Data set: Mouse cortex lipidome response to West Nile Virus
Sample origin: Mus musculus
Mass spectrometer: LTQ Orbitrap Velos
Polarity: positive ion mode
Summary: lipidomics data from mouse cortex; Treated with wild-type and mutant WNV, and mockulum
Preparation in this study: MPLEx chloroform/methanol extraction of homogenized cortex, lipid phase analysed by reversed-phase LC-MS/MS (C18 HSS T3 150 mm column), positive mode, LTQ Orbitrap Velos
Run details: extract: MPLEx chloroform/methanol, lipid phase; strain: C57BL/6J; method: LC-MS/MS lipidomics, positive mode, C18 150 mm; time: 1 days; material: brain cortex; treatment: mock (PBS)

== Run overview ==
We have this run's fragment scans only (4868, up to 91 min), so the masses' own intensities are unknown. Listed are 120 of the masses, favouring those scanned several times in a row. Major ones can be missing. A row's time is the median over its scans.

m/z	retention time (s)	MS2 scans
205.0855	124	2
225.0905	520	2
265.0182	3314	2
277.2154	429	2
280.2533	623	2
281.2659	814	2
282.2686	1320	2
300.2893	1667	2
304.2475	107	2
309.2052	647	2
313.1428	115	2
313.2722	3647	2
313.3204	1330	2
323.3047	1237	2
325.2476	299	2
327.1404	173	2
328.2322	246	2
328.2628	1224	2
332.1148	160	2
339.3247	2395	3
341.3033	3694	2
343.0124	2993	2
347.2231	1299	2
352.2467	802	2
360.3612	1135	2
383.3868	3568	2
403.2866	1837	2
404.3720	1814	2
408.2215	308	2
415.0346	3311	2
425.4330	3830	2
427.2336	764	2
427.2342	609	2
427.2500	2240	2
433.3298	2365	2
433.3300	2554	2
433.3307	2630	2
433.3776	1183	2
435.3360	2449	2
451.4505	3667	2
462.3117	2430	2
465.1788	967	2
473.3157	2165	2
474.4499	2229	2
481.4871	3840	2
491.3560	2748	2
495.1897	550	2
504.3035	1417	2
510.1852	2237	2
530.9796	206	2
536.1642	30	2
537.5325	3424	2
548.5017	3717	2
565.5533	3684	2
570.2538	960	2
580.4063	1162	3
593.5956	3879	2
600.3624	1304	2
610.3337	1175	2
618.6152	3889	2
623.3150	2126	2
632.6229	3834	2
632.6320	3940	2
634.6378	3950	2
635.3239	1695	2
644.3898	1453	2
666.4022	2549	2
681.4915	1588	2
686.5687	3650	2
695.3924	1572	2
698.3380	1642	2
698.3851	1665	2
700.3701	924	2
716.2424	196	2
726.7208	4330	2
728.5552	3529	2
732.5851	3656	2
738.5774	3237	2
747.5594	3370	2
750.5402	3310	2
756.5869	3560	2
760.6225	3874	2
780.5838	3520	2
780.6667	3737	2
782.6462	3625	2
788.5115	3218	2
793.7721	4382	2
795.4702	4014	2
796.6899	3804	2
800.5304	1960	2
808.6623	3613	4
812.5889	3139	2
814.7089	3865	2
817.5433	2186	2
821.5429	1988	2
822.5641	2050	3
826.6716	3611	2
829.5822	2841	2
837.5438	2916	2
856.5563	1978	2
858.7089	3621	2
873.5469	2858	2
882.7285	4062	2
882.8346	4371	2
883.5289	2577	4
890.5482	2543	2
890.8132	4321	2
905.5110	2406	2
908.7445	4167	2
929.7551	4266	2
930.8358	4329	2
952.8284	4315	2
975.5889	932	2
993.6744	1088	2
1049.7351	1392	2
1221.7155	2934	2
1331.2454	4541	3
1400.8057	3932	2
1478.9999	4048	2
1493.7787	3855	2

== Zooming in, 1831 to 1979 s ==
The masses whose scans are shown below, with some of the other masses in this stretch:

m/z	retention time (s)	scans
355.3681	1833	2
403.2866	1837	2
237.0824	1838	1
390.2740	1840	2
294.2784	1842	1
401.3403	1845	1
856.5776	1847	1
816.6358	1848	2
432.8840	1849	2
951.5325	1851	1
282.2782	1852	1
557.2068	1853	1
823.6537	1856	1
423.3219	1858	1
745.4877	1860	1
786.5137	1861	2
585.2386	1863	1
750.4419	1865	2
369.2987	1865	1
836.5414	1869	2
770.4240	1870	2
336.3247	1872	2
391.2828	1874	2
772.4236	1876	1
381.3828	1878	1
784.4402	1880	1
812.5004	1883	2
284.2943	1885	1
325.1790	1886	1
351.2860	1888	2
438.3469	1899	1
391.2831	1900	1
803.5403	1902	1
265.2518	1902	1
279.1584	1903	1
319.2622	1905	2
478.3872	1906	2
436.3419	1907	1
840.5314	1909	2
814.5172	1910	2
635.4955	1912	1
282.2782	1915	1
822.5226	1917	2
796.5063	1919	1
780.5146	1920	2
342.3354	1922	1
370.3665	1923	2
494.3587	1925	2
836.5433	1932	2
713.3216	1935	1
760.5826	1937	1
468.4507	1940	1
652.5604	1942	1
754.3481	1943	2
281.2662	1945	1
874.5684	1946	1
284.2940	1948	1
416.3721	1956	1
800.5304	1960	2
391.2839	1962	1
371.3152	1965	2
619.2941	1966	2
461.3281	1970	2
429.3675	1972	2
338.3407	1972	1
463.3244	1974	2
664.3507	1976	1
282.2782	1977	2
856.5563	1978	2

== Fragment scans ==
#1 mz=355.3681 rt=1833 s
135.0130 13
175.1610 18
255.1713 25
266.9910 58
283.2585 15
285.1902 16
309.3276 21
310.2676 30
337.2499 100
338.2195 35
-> Reads as siloxane background ion. A better scan would help confirm this. (p = 0.93)

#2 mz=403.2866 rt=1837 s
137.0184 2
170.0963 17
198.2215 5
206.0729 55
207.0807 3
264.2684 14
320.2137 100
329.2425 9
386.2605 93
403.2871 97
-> Mass differences fit NH3 to 386.2605. Low-mass fragments fit 170.0963 C12H12N+. Ranked ion formulas (unconfirmed): C25H40ClN2+, score 0.21.

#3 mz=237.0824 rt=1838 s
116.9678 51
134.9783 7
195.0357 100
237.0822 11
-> Reads as inorganic or metal-containing ion. (p = 0.93)

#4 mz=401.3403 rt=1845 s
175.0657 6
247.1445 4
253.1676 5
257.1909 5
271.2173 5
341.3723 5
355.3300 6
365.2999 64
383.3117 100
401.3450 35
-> Best ion formula, uncertain: C27H45O2+. A better scan would help confirm this. Some main peaks are unassigned, so the spectrum may be mixed.

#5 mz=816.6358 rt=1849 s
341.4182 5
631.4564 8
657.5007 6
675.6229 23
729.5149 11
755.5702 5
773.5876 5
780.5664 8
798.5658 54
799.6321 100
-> Best ion formula, uncertain: C42H90NO13+. A better scan would help confirm this.

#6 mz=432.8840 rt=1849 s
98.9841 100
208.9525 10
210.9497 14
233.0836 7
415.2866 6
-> Reads as inorganic or metal-containing ion. A better scan would help confirm this. (p = 0.78)

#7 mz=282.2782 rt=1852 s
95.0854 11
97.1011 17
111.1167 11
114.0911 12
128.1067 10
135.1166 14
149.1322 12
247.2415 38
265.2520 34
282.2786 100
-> A weak lead: FA 18:1 amide, C18H35NO, [M+H]+. (p = 0.53).
Assigned peaks:
282.2786 C18H36NO+ precursor
265.2520 C18H33O+ loss of NH3
247.2415 C18H31+ loss of H2O + NH3
149.1322 C11H17+
135.1166 C10H15+
128.1067 C7H14NO+
114.0911 C6H12NO+
111.1167 C8H15+
97.1011 C7H13+
95.0854 C7H11+

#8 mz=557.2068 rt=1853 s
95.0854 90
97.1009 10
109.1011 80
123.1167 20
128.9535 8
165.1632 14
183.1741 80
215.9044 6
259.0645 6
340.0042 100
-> Low-mass fragments fit 165.1632 C12H21+, 123.1167 C9H15+, 109.1011 C8H13+, 97.1009 C7H13+, 95.0854 C7H11+.

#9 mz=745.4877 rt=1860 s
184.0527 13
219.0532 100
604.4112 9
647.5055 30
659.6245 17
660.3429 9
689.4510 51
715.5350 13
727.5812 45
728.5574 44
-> Best ion formula, uncertain: C44H65N4O6+. Another ion of the same compound would help confirm this.

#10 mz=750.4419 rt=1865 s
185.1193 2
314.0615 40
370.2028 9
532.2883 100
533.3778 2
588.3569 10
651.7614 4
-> C44H61N3NaO6+; most likely C44H61N3O6 as [M+Na]+. No structure assigned. A better scan would help confirm this. (p = 0.80).
Possible structures for C44H61N3O6 [M+Na]+ (probability):
CC(C)(C)c1cc(Cn2c(=O)n(Cc3cc(C(C)(C)C)c(O)c(C(C)(C)C)c3)c(=O)n(Cc3cc(C(C)(C)C)c(O)c(C(C)(C)C)c3)c2=O)ccc1O, p=0.17
none of these, p=0.83
Assigned peaks:
532.2883 C30H41N2NaO5+•
314.0615 C14H13NNaO6+

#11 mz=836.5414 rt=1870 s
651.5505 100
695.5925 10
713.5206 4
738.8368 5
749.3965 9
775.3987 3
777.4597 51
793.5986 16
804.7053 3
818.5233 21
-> Likely the lipid PS 40:6 (C46H78NO10P, [M+H]+). A better scan would help confirm this. (p = 0.87)

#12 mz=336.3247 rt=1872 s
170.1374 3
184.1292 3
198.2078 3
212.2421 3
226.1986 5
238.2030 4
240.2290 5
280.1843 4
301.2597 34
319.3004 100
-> Best ion formula, uncertain: C22H42NO+. (p = 0.55).
Assigned peaks:
319.3004 C22H39O+ loss of NH3

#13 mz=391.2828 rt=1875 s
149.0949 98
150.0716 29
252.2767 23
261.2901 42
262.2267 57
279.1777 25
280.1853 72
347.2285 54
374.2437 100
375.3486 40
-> Best ion formula, uncertain: C24H39O4+. Some main peaks are unassigned, so the spectrum may be mixed.

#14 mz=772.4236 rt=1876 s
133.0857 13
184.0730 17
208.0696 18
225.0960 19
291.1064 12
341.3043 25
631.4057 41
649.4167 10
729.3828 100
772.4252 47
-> Mass differences fit C2H8NO4P to 631.4057. Low-mass fragments fit 133.0857 C6H13O3+.

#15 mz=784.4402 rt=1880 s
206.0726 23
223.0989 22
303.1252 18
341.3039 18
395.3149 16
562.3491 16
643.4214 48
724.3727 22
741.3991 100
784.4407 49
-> Mass differences fit C2H8NO4P to 643.4214.

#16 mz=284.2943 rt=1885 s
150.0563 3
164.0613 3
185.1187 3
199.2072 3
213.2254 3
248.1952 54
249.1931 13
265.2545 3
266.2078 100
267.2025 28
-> Best ion formula, uncertain: C18H38NO+. Some main peaks are unassigned, so the spectrum may be mixed.

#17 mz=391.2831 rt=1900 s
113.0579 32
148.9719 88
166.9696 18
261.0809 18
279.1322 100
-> Best ion formula, uncertain: C24H39O4+. A better scan would help confirm this. Some main peaks are unassigned, so the spectrum may be mixed.

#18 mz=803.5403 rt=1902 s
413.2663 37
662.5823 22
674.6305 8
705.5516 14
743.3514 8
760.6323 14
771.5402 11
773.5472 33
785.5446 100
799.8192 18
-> Best ion formula, uncertain: C48H76NaO8+. A better scan would help confirm this.

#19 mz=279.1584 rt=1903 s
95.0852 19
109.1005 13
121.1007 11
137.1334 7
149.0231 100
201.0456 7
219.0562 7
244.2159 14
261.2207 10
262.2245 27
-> C16H23O4+; most likely C16H22O4 as [M+H]+. No structure assigned. (p = 0.84).
Possible structures for C16H22O4 [M+H]+ (probability):
Dibutyl phthalate, CCCCOC(=O)c1ccccc1C(=O)OCCCC, p=0.09
Diisobutyl phthalate, CC(C)COC(=O)c1ccccc1C(=O)OCC(C)C, p=0.03
none of these, p=0.88
Assigned peaks:
149.0231 C8H5O3+
121.1007 C9H13+
109.1005 C8H13+
95.0852 C7H11+

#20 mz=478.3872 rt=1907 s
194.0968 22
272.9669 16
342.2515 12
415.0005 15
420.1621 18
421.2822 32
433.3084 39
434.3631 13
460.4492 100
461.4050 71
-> Best ion formula, uncertain: C29H52NO4+. A better scan would help confirm this.

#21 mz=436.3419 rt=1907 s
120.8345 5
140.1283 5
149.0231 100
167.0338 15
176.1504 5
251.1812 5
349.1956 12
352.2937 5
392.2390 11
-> C26H46NO4+; most likely C26H42O4 as [M+NH4]+. No structure assigned. (p = 0.75).
Possible structures for C26H42O4 [M+NH4]+ (probability):
2-octadecoxycarbonylbenzoic acid, CCCCCCCCCCCCCCCCCCOC(=O)c1ccccc1C(=O)O, p=0.07
Dinonyl phthalate, CCCCCCCCCOC(=O)c1ccccc1C(=O)OCCCCCCCCC, p=0.05
Di(2,6-dimethyl-4-heptyl) phthalate, CC(C)CC(CC(C)C)OC(=O)c1ccccc1C(=O)OC(CC(C)C)CC(C)C, p=0.04
none of these, p=0.84
Assigned peaks:
167.0338 C8H7O4+
149.0231 C8H5O3+

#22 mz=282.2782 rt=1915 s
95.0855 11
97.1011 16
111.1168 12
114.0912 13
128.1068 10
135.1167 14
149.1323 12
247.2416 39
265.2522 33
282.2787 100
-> A weak lead: FA 18:1 amide, C18H35NO, [M+H]+. (p = 0.50).
Assigned peaks:
282.2787 C18H36NO+ precursor
265.2522 C18H33O+ loss of NH3
247.2416 C18H31+ loss of H2O + NH3
149.1323 C11H17+
135.1167 C10H15+
128.1068 C7H14NO+
114.0912 C6H12NO+
111.1168 C8H15+
97.1011 C7H13+
95.0855 C7H11+

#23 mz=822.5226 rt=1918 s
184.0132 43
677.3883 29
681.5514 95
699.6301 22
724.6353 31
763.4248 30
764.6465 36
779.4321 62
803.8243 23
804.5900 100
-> Best ion formula, uncertain: C45H77NO10P+. A better scan would help confirm this.

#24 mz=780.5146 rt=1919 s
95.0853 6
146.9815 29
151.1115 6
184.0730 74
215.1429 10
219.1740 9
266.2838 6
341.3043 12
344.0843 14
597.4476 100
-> Best ion formula, uncertain: C43H75NO9P+. (p = 0.54).
Assigned peaks:
341.3043 C21H41O3+
266.2838 C18H36N+
219.1740 C15H23O+
215.1429 C15H19O+
184.0730 C5H15NO4P+
151.1115 C10H15O+
95.0853 C7H11+

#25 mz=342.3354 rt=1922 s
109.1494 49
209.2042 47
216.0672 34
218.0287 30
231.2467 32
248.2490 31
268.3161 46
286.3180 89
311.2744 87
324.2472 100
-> Best ion formula, uncertain: C21H44NO2+. Some main peaks are unassigned, so the spectrum may be mixed.

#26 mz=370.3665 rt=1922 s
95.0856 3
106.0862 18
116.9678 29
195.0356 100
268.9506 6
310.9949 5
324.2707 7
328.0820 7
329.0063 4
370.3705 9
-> Best ion formula, uncertain: C23H48NO2+. A better scan would help confirm this. Some main peaks are unassigned, so the spectrum may be mixed.

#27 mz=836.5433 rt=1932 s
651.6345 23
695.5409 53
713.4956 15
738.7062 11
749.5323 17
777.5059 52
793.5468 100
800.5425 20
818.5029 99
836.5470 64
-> Composition C46H79NO10P+; not identified further. A better scan would help confirm this.

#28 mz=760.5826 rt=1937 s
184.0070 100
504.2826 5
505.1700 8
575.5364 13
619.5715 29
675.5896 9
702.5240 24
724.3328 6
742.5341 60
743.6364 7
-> Composition C42H83NO8P+; not identified further.

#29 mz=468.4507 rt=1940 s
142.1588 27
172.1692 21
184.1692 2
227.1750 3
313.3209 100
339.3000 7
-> Best ion formula, uncertain: C28H58N3O2+. (p = 0.62).
Assigned peaks:
339.3000 C20H39N2O2+
313.3209 C19H41N2O+
172.1692 C10H22NO+
142.1588 C9H20N+

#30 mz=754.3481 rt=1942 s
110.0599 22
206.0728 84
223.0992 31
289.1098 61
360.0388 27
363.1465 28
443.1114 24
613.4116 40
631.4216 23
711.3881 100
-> Low-mass fragments fit 110.0599 C6H8NO+.

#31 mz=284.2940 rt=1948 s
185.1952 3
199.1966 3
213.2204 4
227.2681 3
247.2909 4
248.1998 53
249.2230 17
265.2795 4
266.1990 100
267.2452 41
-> Best ion formula, uncertain: C18H38NO+. Some main peaks are unassigned, so the spectrum may be mixed.

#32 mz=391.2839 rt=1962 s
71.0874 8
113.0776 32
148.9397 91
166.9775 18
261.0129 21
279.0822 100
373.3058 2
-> Best ion formula, uncertain: C24H39O4+. A better scan would help confirm this. Some main peaks are unassigned, so the spectrum may be mixed.

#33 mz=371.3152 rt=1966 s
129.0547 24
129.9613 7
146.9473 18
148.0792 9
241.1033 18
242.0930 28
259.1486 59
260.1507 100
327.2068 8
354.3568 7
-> Composition C22H43O4+; not identified further. A better scan would help confirm this. Some main peaks are unassigned, so the spectrum may be mixed.

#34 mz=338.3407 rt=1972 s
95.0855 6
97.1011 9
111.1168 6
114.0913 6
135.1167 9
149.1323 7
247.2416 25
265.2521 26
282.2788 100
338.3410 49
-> C22H44NO+; most likely C22H43NO as [M+H]+. No structure assigned. (p = 0.95).
Possible structures for C22H43NO [M+H]+ (probability):
N-tert-butyloctadec-9-enamide, CCCCCCCCC=CCCCCCCCC(=O)NC(C)(C)C, p=0.12
none of these, p=0.88
Assigned peaks:
338.3410 C22H44NO+ precursor
282.2788 C18H36NO+ loss of C4H8
265.2521 C18H33O+ loss of C4H11N
149.1323 C11H17+
135.1167 C10H15+
114.0913 C6H12NO+
111.1168 C8H15+
97.1011 C7H13+
95.0855 C7H11+

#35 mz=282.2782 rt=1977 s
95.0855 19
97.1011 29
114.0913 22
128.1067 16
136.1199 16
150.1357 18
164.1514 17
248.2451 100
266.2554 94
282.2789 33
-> Composition C18H36NO+; not identified further. Some main peaks are unassigned, so the spectrum may be mixed.

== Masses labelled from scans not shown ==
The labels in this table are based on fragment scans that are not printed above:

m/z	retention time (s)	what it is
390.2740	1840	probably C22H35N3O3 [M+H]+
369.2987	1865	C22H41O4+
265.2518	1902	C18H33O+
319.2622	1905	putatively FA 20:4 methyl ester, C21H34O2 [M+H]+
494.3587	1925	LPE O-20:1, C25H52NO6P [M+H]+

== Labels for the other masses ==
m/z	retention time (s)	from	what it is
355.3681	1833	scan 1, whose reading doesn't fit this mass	unknown
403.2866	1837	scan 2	unknown
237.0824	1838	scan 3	probably an inorganic or metal-containing ion
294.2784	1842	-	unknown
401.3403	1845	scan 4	tentatively C27H45O2+ (the spectrum may be mixed)
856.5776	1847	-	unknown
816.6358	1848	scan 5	tentatively C42H90NO13+
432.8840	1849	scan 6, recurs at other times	probably an inorganic or metal-containing ion (perhaps background, or a peak's tail)
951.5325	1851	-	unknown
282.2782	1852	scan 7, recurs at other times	tentatively FA 18:1 amide, C18H35NO [M+H]+, usually a lab contaminant (perhaps background, or a peak's tail)
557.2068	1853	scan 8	unknown
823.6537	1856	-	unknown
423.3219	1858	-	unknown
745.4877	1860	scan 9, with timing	probably [M+NH4]+ of the molecule that gives 750.4419 (C44H61N3O6)
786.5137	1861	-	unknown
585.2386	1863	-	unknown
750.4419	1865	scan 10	probably C44H61N3O6 [M+Na]+
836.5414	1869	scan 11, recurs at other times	likely PS 40:6, C46H78NO10P [M+H]+ (perhaps background, or a peak's tail)
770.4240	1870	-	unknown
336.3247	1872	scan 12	tentatively C22H42NO+
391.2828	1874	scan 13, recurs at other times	tentatively C24H39O4+ (the spectrum may be mixed) (perhaps background, or a peak's tail)
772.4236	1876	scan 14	unknown
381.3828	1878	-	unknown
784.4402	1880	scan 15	unknown
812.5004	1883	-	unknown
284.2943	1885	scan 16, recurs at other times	tentatively C18H38NO+ (the spectrum may be mixed) (perhaps background, or a peak's tail)
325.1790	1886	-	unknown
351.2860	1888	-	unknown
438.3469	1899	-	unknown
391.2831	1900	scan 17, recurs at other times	tentatively C24H39O4+ (the spectrum may be mixed) (perhaps background, or a peak's tail)
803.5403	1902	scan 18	tentatively C48H76NaO8+
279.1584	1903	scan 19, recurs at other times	probably C16H22O4 [M+H]+ (perhaps background, or a peak's tail)
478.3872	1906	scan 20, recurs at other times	tentatively C29H52NO4+ (perhaps background, or a peak's tail)
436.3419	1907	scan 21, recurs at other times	probably C26H42O4 [M+NH4]+ (perhaps background, or a peak's tail)
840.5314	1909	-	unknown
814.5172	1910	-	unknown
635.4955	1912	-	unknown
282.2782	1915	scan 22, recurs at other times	tentatively FA 18:1 amide, C18H35NO [M+H]+, usually a lab contaminant (perhaps background, or a peak's tail)
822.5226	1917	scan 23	tentatively C45H77NO10P+
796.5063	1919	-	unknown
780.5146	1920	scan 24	tentatively C43H75NO9P+
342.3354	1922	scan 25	tentatively C21H44NO2+ (the spectrum may be mixed)
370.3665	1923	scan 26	tentatively C23H48NO2+ (the spectrum may be mixed)
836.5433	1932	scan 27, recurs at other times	probably C46H79NO10P+ (perhaps background, or a peak's tail)
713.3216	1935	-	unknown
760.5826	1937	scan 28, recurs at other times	probably C42H83NO8P+ (perhaps background, or a peak's tail)
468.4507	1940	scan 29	tentatively C28H58N3O2+
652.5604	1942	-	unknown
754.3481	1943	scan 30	unknown
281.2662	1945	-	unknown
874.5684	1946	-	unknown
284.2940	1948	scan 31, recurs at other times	tentatively C18H38NO+ (the spectrum may be mixed) (perhaps background, or a peak's tail)
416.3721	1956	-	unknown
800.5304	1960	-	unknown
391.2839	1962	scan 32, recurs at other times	tentatively C24H39O4+ (the spectrum may be mixed) (perhaps background, or a peak's tail)
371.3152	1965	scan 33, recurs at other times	probably C22H43O4+ (the spectrum may be mixed) (perhaps background, or a peak's tail)
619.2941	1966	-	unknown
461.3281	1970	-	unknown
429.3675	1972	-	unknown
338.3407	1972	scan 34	probably C22H43NO [M+H]+
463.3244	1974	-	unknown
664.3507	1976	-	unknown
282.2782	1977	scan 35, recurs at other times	probably C18H36NO+ (the spectrum may be mixed) (perhaps background, or a peak's tail)
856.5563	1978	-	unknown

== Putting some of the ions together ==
- At 1865 s, 2 masses probably come from one molecule, C44H61N3O6: 750.4419 [M+Na]+ and 745.4877 [M+NH4]+.